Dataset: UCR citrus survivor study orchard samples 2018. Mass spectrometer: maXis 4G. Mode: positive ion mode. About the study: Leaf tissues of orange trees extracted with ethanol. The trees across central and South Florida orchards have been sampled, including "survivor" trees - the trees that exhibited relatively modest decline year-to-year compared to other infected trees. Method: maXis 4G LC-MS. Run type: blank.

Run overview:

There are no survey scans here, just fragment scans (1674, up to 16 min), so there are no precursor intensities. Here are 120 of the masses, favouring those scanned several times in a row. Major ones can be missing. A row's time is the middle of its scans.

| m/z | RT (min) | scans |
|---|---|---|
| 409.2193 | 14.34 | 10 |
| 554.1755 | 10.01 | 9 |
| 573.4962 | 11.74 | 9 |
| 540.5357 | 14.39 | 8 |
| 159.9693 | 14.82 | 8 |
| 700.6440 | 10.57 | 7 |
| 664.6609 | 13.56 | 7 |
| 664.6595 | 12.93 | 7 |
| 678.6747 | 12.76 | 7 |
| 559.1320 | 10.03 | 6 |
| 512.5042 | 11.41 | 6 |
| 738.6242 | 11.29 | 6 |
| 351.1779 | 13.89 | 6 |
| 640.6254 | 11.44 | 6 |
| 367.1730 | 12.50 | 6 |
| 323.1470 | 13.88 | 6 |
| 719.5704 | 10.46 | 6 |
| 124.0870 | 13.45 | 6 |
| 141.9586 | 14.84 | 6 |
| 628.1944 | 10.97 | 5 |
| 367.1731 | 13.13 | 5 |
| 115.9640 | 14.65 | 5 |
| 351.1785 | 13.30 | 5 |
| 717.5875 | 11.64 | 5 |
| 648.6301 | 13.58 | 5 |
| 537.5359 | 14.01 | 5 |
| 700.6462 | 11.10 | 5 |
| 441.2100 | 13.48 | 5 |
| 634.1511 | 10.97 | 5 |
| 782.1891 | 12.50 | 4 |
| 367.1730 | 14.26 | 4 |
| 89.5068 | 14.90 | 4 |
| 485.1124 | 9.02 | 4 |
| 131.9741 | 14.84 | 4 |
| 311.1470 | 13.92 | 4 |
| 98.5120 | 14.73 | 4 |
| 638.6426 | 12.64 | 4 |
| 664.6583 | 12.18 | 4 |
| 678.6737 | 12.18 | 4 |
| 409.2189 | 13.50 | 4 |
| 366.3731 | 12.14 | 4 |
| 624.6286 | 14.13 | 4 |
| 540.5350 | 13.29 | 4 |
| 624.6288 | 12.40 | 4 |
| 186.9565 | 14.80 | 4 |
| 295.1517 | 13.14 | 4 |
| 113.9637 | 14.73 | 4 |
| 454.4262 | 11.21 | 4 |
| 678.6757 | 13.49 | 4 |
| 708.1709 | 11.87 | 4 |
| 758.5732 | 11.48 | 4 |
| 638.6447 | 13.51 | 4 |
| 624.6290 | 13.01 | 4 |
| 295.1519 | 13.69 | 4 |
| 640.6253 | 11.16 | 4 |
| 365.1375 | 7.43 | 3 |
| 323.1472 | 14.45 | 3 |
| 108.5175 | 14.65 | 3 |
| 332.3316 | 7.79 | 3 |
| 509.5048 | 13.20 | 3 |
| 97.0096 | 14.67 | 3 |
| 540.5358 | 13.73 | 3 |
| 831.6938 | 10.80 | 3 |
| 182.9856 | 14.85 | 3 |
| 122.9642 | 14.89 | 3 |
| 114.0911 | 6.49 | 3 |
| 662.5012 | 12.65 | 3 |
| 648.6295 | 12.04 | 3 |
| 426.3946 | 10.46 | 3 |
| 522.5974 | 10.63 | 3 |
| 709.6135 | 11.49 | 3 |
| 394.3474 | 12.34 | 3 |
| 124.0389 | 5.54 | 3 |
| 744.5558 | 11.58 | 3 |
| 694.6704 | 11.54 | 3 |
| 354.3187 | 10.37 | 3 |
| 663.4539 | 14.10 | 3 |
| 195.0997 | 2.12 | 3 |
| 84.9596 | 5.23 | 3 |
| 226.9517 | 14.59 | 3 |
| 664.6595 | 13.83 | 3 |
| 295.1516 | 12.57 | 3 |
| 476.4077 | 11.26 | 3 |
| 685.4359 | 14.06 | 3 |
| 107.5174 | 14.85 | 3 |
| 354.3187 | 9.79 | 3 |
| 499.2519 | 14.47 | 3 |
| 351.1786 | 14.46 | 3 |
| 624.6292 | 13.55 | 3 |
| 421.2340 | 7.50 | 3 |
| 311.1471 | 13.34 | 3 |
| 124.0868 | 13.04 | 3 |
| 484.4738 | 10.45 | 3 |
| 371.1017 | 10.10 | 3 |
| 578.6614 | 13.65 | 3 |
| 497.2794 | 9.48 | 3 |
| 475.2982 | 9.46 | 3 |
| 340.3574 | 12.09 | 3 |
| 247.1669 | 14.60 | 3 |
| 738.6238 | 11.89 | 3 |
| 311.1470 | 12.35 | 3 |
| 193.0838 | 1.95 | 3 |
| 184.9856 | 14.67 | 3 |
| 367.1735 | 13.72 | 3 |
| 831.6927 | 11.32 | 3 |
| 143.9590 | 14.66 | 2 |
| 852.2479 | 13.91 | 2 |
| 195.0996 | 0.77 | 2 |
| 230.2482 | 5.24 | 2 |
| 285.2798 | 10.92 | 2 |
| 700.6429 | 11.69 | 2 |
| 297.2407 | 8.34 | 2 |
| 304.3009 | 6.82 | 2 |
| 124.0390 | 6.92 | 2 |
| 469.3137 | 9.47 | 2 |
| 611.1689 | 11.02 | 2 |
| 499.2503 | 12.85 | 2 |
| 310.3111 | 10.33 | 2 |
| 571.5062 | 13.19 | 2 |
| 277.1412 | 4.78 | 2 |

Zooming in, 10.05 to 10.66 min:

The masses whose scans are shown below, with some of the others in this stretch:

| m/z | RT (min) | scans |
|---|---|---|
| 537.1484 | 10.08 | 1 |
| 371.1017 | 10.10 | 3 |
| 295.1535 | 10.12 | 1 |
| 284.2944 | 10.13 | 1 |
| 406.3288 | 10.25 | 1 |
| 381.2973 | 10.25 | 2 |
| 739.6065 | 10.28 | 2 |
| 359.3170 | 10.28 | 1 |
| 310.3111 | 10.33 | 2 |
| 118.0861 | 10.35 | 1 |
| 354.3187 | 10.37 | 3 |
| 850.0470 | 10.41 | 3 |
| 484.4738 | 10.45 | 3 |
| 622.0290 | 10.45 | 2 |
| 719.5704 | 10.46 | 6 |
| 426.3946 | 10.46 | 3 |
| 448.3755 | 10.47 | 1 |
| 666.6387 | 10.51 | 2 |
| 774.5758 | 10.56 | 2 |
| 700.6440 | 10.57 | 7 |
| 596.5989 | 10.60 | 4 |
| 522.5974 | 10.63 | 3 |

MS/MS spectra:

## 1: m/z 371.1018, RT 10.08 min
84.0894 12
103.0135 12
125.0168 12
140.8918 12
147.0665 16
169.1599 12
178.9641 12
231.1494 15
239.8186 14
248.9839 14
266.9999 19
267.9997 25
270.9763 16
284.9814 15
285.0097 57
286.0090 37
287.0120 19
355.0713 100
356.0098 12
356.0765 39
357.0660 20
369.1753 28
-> Reads as siloxane background ion. This scan alone may not settle the call. (p = 0.93)

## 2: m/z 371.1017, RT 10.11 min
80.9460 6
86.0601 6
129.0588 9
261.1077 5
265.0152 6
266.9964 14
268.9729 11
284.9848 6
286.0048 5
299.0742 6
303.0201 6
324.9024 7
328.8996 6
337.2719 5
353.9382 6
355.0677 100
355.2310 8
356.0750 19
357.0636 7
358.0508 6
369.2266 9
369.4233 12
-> Reads as siloxane background ion. This scan alone may not settle the call. (p = 0.93)

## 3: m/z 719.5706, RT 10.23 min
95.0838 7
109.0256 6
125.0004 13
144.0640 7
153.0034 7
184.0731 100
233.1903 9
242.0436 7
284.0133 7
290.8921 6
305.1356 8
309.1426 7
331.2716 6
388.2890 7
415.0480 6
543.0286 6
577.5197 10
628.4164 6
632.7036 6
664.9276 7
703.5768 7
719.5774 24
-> Ion formula probably C39H80N2O7P+. (p = 0.57).
Fragment ions: 125.0004 C2H6O4P+ | 184.0731 C5H15NO4P+ | 233.1903 C16H25O+ | 719.5774 precursor

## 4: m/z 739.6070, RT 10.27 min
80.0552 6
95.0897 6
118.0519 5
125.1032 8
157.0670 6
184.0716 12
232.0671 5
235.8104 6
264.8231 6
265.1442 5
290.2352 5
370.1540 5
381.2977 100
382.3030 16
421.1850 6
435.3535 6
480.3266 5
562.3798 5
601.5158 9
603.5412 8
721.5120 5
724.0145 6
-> Ion formula probably C42H84NaO8+. This scan alone may not settle the call. (p = 0.86).
Fragment ions: 265.1442 C15H21O4+ | 601.5158 C39H69O4+

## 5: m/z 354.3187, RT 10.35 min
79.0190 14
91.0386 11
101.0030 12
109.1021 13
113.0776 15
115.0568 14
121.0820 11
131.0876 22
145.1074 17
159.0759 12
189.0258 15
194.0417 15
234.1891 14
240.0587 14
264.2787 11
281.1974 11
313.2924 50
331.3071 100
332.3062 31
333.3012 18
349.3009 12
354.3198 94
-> Small ions: 145.1074 C5H13N4O+, 91.0386 C3H7O3+.

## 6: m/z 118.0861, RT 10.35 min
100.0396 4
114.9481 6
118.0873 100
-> Ion formula probably C5H12NO2+. This scan alone may not settle the call.

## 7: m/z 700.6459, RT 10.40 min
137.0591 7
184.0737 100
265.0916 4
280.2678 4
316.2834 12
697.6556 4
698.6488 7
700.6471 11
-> Candidate ion formulas, none certain: C42H86NO6+ 0.86. Assuming C42H86NO6+: fragments: 316.2834 C18H38NO3+, 137.0591 C8H9O2+.

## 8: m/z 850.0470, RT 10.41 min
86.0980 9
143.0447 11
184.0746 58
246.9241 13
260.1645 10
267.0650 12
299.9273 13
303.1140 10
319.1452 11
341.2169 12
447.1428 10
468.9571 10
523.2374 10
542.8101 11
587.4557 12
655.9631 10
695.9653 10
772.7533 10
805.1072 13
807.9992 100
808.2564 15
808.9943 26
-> Mass differences fit C3H6 to 807.9992. Small ions: 143.0447 C5H7N2O3+.

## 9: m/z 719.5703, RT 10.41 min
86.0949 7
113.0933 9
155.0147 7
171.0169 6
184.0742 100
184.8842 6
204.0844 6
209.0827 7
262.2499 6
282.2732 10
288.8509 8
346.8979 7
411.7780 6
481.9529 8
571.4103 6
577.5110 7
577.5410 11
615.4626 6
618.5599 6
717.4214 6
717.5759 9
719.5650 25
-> Ion formula probably C39H80N2O7P+. (p = 0.81).
Fragment ions: 171.0169 C2H8N2O5P+ | 184.0742 C5H15NO4P+ | 577.5410 C33H74N2O3P+ | 618.5599 C36H77NO4P+ | 719.5650 precursor

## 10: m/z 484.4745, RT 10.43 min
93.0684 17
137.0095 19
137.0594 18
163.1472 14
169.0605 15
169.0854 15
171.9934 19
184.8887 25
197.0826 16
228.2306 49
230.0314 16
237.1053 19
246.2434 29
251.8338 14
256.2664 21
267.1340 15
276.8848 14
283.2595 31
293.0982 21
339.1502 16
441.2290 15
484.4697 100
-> Small ions: 169.0605 C7H9N2O3+, 163.1472 C12H19+.

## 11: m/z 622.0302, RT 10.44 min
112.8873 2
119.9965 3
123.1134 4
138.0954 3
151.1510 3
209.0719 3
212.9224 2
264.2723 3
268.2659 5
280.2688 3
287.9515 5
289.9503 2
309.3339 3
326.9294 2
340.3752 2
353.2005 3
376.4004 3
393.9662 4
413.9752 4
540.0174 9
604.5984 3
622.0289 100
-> Not annotated.

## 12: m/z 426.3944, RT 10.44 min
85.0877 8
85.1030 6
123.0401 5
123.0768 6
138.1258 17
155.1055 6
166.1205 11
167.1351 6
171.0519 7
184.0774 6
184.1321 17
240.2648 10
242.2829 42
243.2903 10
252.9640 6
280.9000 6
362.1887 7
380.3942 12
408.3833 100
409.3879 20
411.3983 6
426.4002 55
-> Candidate ion formulas, none certain: C26H52NO3+ 0.96. The first would be C26H51NO3 as [M+H]+. Assuming C26H52NO3+: fragment formulas: 408.3833 C26H50NO2+, 242.2829 C16H36N+, 184.1321 C10H18NO2+. Mass differences fit H2O to 408.3833.

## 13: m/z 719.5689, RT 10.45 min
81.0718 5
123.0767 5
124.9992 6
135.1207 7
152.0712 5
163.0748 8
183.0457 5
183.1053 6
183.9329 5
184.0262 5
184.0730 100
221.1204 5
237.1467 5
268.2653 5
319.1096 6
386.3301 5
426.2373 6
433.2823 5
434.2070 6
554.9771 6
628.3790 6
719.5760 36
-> Ion formula probably C39H80N2O7P+. (p = 0.57).
Fragment ions: 123.0767 C3H11N2O3+ | 124.9992 C2H6O4P+ | 152.0712 C8H10NO2+ | 163.0748 C10H11O2+ | 184.0730 C5H15NO4P+ | 433.2823 C21H42N2O5P+ | 719.5760 precursor

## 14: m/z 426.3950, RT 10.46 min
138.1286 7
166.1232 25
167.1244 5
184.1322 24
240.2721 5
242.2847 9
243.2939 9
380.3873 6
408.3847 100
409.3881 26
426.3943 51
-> Ion formula C26H52NO3+; adduct and structure open. This scan alone may not settle the call. (p = 0.95).
Fragment ions: 166.1232 C10H16NO+ | 184.1322 C10H18NO2+ | 242.2847 C16H36N+ | 380.3873 C25H50NO+ (loss of CH2O2) | 408.3847 C26H50NO2+ (loss of H2O) | 426.3943 precursor

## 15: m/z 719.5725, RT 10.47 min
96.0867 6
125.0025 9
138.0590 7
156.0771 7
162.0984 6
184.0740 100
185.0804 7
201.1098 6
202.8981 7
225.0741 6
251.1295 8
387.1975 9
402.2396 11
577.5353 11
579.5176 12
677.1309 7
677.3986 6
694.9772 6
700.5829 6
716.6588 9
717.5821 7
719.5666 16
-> Ion formula probably C39H80N2O7P+. This scan alone may not settle the call. (p = 0.76).
Fragment ions: 184.0740 C5H15NO4P+ | 719.5666 precursor

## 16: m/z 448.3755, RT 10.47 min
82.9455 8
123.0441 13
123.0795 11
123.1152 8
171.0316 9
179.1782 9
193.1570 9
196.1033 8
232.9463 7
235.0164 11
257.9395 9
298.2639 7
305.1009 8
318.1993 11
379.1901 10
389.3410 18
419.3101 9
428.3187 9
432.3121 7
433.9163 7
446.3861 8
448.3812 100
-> Small ions: 123.0441 C7H7O2+.

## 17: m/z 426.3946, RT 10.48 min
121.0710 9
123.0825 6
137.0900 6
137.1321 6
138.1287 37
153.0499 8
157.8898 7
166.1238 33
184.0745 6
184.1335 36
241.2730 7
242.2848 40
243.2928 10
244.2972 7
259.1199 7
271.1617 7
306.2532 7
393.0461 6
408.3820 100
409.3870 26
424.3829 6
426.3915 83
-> Ion formula C26H52NO3+; adduct and structure open. This scan alone may not settle the call. (p = 0.96).
Fragment ions: 137.1321 C10H17+ | 184.1335 C10H18NO2+ | 242.2848 C16H36N+ | 408.3820 C26H50NO2+ (loss of H2O) | 426.3915 precursor

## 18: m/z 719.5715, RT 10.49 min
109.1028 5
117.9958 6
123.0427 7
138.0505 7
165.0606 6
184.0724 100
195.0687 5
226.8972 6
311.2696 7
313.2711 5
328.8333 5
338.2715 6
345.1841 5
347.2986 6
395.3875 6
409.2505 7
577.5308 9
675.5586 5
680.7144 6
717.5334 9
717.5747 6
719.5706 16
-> Tentatively the lipid SM 34:1;O3 (C39H79N2O7P, [M+H]+). (p = 0.57).
Fragment ions: 184.0724 C5H15NO4P+ | 311.2696 C18H35N2O2+ | 395.3875 C26H51O2+ | 719.5706 precursor

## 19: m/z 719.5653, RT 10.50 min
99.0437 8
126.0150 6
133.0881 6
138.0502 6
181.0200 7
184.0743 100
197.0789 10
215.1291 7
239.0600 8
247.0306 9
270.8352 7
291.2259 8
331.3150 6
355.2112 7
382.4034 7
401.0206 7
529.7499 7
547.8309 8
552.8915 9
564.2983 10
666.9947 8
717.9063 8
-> Ion formula probably C39H80N2O7P+. This scan alone may not settle the call.

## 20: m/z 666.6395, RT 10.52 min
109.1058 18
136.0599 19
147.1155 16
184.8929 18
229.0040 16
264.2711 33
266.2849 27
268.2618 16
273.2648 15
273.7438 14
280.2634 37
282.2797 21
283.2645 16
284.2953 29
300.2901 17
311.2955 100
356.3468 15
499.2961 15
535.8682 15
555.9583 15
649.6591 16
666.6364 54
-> Ion formula probably C42H84NO4+.

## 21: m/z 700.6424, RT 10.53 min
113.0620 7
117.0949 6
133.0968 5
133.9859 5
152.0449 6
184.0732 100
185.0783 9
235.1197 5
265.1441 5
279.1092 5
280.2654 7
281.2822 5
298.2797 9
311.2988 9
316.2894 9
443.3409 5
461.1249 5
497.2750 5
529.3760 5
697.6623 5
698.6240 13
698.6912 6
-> Small ions: 152.0449 C6H6N3O2+, 133.0968 C5H13N2O2+.

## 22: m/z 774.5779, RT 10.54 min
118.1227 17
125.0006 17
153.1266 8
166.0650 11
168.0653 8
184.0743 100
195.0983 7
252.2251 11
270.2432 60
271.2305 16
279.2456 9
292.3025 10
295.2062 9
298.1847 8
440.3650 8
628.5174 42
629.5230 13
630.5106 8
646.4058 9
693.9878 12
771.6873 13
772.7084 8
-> Mass differences fit C6H10O4 to 628.5174. Small ions: 118.1227 C6H16NO+.

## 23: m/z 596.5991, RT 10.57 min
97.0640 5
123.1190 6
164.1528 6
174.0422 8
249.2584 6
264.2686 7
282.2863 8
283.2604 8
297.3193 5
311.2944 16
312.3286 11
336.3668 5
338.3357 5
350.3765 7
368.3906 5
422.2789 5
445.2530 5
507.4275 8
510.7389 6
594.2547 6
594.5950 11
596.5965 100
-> Ion formula probably C38H78NO3+. This scan alone may not settle the call.

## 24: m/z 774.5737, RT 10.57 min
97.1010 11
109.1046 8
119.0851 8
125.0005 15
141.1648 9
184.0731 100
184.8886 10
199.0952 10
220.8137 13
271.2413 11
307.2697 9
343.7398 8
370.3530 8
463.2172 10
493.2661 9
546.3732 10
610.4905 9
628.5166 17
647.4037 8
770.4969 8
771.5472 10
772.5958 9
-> Mass differences fit C6H10O4 to 628.5166. Small ions: 119.0851 C9H11+, 97.1010 C7H13+.

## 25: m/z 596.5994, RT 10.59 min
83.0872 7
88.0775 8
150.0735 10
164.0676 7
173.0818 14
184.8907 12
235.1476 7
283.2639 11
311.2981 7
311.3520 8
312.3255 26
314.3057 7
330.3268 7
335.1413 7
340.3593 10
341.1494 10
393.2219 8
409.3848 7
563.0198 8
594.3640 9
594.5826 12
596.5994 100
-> Ion formula probably C38H78NO3+.

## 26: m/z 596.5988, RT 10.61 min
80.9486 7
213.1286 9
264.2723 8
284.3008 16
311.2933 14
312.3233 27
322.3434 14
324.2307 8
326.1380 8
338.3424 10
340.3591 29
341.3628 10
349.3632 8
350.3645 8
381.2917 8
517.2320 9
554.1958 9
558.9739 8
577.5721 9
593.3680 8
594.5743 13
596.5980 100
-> Ion formula probably C38H78NO3+.

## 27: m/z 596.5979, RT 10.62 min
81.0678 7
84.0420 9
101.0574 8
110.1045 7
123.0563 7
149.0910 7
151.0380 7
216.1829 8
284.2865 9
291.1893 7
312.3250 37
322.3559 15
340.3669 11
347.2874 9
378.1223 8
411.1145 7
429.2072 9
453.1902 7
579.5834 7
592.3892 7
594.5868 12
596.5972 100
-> Ion formula probably C38H78NO3+.

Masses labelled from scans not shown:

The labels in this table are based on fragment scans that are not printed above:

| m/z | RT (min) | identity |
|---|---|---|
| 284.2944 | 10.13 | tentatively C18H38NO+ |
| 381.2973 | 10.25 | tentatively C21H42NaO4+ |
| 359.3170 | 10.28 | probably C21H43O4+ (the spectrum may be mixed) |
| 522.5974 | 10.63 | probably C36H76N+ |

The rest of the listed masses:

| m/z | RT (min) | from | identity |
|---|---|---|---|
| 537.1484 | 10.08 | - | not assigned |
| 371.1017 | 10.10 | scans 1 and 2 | probably a siloxane background ion |
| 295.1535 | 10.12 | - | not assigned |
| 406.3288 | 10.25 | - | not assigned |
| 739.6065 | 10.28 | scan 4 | tentatively C42H84NaO8+ |
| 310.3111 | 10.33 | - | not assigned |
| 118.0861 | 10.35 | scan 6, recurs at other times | tentatively C5H12NO2+ (perhaps background, or a peak's tail) |
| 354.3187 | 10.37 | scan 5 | not assigned |
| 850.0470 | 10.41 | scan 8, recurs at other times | not assigned (perhaps background, or a peak's tail) |
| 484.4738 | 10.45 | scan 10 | not assigned |
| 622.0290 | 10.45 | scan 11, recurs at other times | not assigned (perhaps background, or a peak's tail) |
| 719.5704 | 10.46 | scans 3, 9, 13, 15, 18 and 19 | tentatively SM 34:1;O3, C39H79N2O7P [M+H]+ |
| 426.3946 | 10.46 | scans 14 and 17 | probably C26H52NO3+ |
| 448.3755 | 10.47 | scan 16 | not assigned |
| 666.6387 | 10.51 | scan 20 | tentatively C42H84NO4+ |
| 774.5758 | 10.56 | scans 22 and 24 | not assigned |
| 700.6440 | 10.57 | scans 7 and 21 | not assigned |
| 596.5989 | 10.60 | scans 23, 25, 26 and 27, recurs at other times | tentatively C38H78NO3+ (perhaps background, or a peak's tail) |